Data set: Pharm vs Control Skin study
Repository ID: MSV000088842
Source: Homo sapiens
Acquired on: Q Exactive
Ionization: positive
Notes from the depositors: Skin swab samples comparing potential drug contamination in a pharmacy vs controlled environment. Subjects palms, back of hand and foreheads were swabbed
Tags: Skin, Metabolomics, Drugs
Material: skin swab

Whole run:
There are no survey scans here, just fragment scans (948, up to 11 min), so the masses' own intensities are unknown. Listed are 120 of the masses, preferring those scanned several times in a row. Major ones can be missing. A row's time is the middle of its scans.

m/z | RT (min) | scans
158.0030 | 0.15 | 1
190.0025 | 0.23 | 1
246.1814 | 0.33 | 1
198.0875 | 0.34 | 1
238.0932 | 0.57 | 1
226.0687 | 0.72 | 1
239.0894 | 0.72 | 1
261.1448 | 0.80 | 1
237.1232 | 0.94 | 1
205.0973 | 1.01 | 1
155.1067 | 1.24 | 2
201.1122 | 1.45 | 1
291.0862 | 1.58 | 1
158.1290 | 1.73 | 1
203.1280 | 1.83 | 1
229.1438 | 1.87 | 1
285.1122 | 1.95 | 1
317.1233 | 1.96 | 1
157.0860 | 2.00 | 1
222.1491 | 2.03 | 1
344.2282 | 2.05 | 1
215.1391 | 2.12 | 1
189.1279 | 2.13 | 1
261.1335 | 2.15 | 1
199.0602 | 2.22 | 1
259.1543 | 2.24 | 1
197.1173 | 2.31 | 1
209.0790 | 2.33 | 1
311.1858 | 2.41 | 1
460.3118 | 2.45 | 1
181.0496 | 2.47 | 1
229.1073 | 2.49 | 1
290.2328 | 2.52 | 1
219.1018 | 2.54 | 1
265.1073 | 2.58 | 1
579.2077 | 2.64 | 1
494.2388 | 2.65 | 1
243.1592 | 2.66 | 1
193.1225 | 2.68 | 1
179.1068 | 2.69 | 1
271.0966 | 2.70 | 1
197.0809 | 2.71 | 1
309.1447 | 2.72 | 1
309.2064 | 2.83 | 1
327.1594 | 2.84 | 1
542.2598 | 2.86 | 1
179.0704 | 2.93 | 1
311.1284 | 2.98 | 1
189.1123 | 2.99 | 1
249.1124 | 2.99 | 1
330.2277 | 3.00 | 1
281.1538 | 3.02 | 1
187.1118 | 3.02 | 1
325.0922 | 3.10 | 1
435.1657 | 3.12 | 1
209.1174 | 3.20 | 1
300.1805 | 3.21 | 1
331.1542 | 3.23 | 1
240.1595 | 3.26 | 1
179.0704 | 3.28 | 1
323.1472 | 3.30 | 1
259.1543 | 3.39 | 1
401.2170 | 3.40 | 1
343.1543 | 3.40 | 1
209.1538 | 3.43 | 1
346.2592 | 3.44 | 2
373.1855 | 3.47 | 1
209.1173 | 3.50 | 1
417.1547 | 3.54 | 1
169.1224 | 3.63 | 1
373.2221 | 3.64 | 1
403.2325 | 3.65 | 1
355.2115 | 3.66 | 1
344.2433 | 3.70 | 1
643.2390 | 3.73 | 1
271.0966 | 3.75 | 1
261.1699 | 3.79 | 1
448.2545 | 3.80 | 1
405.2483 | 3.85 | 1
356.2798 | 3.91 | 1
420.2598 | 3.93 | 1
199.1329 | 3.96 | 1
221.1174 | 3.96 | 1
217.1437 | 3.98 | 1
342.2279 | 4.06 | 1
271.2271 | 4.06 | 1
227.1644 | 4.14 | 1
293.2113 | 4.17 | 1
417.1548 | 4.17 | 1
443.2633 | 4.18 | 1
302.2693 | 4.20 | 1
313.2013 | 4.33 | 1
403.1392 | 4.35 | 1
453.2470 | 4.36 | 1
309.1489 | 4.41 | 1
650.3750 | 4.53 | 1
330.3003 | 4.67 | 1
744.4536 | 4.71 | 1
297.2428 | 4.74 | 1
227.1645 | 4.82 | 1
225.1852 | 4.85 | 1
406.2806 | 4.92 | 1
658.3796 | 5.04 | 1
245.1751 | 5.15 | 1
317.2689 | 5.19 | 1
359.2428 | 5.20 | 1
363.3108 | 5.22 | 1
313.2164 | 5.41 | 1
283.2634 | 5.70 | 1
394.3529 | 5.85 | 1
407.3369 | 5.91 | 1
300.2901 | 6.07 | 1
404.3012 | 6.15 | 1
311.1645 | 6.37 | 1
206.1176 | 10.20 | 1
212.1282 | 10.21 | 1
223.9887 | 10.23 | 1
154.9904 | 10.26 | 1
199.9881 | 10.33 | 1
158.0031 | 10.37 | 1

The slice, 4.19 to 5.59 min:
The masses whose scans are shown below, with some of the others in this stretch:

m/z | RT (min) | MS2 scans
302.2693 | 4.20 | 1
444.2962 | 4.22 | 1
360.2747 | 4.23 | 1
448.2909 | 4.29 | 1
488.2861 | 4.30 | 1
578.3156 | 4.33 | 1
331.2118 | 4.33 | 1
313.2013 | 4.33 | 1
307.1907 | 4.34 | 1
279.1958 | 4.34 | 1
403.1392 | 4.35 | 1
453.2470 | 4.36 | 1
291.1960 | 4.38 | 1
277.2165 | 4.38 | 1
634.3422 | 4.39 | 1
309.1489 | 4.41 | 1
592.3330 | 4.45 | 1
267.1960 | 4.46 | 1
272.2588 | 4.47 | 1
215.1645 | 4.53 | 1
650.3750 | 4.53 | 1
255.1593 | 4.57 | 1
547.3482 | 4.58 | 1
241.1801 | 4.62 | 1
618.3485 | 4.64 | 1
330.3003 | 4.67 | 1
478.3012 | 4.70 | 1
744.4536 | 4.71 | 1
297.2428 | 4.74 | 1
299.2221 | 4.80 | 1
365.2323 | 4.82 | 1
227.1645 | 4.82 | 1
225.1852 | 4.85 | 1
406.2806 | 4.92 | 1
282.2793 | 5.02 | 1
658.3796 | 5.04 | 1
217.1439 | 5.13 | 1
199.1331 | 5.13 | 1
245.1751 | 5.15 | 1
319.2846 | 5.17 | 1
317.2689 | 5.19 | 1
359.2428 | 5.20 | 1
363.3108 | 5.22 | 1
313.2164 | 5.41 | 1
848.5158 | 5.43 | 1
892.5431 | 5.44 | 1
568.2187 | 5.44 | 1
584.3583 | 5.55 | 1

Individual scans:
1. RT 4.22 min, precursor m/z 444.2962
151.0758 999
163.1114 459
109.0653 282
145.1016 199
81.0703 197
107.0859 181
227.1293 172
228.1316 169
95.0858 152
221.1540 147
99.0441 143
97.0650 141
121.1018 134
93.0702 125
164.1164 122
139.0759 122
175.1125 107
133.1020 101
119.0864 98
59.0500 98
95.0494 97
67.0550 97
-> Best ion formula, uncertain: C23H42NO7+. This scan alone may not settle the call.

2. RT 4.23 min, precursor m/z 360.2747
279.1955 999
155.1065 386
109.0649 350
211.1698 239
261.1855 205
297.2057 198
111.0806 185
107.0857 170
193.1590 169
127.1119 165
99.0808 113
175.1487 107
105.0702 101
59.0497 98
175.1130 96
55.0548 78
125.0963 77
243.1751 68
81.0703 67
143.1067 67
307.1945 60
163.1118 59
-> Ion C19H38NO5+, likely [M+NH4]+ of C19H34O5; structure open. This scan alone may not settle the call.

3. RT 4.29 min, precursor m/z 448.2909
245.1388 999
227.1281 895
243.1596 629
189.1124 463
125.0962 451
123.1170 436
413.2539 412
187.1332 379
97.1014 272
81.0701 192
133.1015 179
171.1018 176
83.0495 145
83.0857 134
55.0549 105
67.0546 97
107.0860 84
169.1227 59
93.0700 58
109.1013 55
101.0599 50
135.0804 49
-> Precursor loses H2O + NH3 to 413.2539. Best ion formula, uncertain: C22H42NO8+.

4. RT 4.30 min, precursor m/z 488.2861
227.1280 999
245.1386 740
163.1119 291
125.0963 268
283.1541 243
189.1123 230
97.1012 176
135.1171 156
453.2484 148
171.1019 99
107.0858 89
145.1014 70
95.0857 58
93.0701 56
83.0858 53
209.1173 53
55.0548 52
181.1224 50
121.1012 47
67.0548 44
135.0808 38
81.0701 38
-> Precursor loses H2O + NH3 to 453.2484. Best ion formula, uncertain: C24H42NO9+. Another ion of the same compound would help confirm this.

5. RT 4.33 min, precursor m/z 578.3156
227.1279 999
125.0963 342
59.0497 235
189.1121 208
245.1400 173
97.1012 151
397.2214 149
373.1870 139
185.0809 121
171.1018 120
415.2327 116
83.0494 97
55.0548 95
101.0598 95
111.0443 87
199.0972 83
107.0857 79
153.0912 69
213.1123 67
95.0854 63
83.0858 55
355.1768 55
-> Assigned product ions: 397.2214 C21H33O7+, 227.1279 C12H19O4+, 189.1121 C9H17O4+, 125.0963 C8H13O+, 97.1012 C7H13+, 59.0497 C3H7O+. Best ion formula, uncertain: C27H48NO12+.

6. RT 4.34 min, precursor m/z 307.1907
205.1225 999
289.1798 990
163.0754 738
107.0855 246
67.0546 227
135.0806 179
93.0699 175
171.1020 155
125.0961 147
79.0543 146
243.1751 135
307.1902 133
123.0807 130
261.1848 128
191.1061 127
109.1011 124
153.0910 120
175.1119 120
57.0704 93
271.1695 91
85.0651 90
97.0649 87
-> Precursor loses H2O to 289.1798, CH2O2 to 261.1848, CH2O2 + H2O to 243.1751. Assigned product ions: 289.1798 C18H25O3+, 205.1225 C13H17O2+, 163.0754 C10H11O2+. A weak lead: FA 18:5;O2, C18H26O4, [M+H]+.

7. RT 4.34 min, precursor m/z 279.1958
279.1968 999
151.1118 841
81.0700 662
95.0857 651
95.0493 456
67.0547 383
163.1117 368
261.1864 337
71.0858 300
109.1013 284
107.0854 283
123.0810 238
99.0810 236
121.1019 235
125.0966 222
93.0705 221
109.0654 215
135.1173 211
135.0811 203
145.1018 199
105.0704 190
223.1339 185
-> Fragments: 151.1118 C10H15O+, 81.0700 C6H9+. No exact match. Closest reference: FA 18:3;O ([M+H]+ 295.2268), shifted by -16.0313 (-CH4). So [M+H]+ of C17H26O3. The link is tentative.

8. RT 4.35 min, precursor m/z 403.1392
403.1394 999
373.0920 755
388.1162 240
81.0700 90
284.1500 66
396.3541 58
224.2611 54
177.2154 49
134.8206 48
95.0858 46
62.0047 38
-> Fragments: 373.0920 C19H17O8+, 95.0858 C7H11+, 81.0700 C6H9+. Tentatively Hexamethylquercetagetin, COc1ccc(-c2oc3cc(OC)c(OC)c(OC)c3c(=O)c2OC)cc1OC (C21H22O8, [M+H]+). Likely class: Flavonoids.
Chance of each structure for C21H22O8 [M+H]+: Hexamethylquercetagetin, COc1ccc(-c2oc3cc(OC)c(OC)c(OC)c3c(=O)c2OC)cc1OC: 0.52 | none of these: 0.48

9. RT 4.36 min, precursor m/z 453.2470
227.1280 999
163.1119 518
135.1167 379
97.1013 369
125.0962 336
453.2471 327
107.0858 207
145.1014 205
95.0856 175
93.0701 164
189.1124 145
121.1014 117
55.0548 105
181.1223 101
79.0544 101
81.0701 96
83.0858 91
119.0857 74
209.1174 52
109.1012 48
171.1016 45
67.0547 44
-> Best ion formula, uncertain: C24H37O8+. Another ion of the same compound would help confirm this.

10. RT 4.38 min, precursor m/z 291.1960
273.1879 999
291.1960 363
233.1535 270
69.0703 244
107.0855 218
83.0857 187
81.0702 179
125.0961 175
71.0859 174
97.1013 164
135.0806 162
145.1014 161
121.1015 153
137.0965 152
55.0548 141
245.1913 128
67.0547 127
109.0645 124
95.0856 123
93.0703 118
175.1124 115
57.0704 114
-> Precursor loses CH2O2 to 245.1913. Assigned product ions: 233.1535 C15H21O2+, 69.0703 C5H9+. Best ion formula, uncertain: C18H27O3+.

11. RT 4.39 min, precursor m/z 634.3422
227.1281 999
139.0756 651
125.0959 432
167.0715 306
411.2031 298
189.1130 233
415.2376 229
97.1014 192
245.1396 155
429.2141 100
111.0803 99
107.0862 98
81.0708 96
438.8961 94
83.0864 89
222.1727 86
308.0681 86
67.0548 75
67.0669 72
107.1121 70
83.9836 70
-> Assigned product ions: 227.1281 C12H19O4+, 139.0756 C8H11O2+, 125.0959 C8H13O+. Best ion formula, uncertain: C30H52NO13+.

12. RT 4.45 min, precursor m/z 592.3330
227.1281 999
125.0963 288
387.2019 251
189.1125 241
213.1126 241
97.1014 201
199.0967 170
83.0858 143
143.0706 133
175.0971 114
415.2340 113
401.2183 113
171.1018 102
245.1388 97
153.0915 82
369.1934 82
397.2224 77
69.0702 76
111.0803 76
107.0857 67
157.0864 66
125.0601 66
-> Best ion formula, uncertain: C28H50NO12+.

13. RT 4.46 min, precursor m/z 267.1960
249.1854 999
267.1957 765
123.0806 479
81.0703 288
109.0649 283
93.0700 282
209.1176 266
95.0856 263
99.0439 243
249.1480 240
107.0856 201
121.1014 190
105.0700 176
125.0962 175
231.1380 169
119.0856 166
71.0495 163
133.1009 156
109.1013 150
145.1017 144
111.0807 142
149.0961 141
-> Fragments: 249.1854 C16H25O2+, 109.0649 C7H9O+, 107.0856 C8H11+, 95.0856 C7H11+, 93.0700 C7H9+, 81.0703 C6H9+. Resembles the [M+H-2H2O]+ spectrum of FA 18:2;O3 (m/z 293.2111); the precursor differs by -C2H2. That gives C16H27O3+. Treat the relationship as a lead only.

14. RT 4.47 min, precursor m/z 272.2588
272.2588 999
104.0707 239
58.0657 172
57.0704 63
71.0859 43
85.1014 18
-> Assigned product ions: 104.0707 C4H10NO2+, 71.0859 C5H11+, 58.0657 C3H8N+, 57.0704 C4H9+. [M+H]+ of C16H33NO2; probably 2-(Dodecyldimethylammonio)acetate, CCCCCCCCCCCC[N+](C)(C)CC(=O)[O-] or a near isomer. Likely class: Carboxylic acids and derivatives.

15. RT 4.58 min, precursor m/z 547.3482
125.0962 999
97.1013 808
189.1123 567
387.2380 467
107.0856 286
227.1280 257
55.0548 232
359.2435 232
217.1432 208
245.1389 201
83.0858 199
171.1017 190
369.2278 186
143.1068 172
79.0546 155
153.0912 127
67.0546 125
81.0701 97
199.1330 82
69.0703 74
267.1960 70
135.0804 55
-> Assigned product ions: 387.2380 C20H35O7+, 189.1123 C9H17O4+, 125.0962 C8H13O+, 97.1013 C7H13+. Ion C28H51O10+, likely [M+H]+ of C28H50O10; structure open.

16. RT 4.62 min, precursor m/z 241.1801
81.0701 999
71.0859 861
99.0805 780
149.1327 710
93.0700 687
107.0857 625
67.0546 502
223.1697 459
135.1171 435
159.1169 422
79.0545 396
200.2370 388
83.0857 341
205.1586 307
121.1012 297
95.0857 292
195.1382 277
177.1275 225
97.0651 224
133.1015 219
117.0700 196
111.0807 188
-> Assigned product ions: 149.1327 C11H17+, 107.0857 C8H11+, 99.0805 C6H11O+, 93.0700 C7H9+, 81.0701 C6H9+, 71.0859 C5H11+. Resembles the [M+H-H2O]+ spectrum of 8-hydroxy-8-(3-octyloxiran-2-yl)octanoic acid (CCCCCCCCC1OC1C(O)CCCCCCC(=O)O, m/z 297.2424); the precursor differs by -C4H8. Ion formula C14H25O3+. The formula is firmer than the structure.

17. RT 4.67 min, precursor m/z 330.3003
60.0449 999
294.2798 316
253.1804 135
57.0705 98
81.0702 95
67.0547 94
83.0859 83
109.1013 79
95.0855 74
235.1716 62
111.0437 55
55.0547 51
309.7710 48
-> Assigned ions: 294.2798 C19H36NO+, 60.0449 C2H6NO+. Ion C19H40NO3+, likely [M+H]+ of C19H39NO3; structure open.
Chance of each structure for C19H39NO3 [M+H]+: Penaresidin A, CCC(C)C(O)CCCCCCCCCCC1NC(CO)C1O: 0.06 | CCC(C)CC(O)CCCCCCCCCC1NC(CO)C1O: 0.04 | none of these: 0.90

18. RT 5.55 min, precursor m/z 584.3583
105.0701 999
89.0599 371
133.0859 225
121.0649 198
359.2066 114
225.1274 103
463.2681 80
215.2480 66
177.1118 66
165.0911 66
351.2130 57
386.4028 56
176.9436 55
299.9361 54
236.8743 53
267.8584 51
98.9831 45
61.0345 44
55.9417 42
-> Low-mass fragments fit 133.0859 C6H13O3+, 121.0649 C8H9O+, 105.0701 C8H9+, 89.0599 C4H9O2+. Often a marker: 133.0859 (polyethylene glycol unit), 89.0599 (polyethylene glycol unit); isomers are possible.

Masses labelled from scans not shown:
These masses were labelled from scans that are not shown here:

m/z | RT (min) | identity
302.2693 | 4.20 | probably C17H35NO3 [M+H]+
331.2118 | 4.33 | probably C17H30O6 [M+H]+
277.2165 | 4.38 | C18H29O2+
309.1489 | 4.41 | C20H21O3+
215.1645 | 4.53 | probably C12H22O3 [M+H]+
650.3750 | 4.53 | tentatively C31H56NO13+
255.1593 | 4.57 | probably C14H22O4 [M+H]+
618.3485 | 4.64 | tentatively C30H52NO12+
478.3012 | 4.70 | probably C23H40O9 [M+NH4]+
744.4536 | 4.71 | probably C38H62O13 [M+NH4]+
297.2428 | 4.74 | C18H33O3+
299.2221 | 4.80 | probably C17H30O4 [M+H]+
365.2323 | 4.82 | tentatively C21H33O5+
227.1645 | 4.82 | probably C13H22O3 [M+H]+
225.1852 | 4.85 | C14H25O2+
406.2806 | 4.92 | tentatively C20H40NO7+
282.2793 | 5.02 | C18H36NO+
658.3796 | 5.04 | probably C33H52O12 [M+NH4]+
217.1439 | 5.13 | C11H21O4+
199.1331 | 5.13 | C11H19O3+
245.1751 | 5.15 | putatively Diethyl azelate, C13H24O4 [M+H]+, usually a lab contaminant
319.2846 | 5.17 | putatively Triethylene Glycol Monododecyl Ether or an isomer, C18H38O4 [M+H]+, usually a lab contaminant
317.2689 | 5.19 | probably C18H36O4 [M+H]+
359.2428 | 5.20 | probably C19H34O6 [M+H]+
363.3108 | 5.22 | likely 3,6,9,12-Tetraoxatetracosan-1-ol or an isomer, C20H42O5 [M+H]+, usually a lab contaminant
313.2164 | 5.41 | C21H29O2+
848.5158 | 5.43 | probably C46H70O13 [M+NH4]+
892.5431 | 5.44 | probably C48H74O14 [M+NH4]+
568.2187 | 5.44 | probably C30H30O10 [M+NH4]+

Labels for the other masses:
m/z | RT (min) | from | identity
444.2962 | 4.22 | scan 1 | tentatively C23H42NO7+
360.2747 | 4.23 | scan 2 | probably C19H34O5 [M+NH4]+
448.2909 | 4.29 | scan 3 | tentatively C22H42NO8+
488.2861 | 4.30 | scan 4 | tentatively C24H42NO9+
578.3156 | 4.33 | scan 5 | tentatively C27H48NO12+
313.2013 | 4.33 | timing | probably [M+H-H2O]+ of the molecule that gives 331.2118 (C17H30O6)
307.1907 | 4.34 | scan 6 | tentatively FA 18:5;O2, C18H26O4 [M+H]+
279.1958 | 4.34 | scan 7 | probably C17H26O3 [M+H]+
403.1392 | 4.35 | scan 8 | tentatively Hexamethylquercetagetin, C21H22O8 [M+H]+
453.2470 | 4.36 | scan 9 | tentatively C24H37O8+
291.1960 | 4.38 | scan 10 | tentatively C18H27O3+
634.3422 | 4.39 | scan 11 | tentatively C30H52NO13+
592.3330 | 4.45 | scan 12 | tentatively C28H50NO12+
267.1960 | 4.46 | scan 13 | C16H27O3+
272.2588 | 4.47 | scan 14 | likely 2-(Dodecyldimethylammonio)acetate or an isomer, C16H33NO2 [M+H]+, usually a lab contaminant
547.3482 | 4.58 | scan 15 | probably C28H50O10 [M+H]+
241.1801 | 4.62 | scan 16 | C14H25O3+
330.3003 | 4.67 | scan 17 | probably C19H39NO3 [M+H]+
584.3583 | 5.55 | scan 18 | unassigned

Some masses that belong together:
- At 4.33 min, 2 masses probably come from one molecule, C17H30O6: 331.2118 [M+H]+ and 313.2013 [M+H-H2O]+.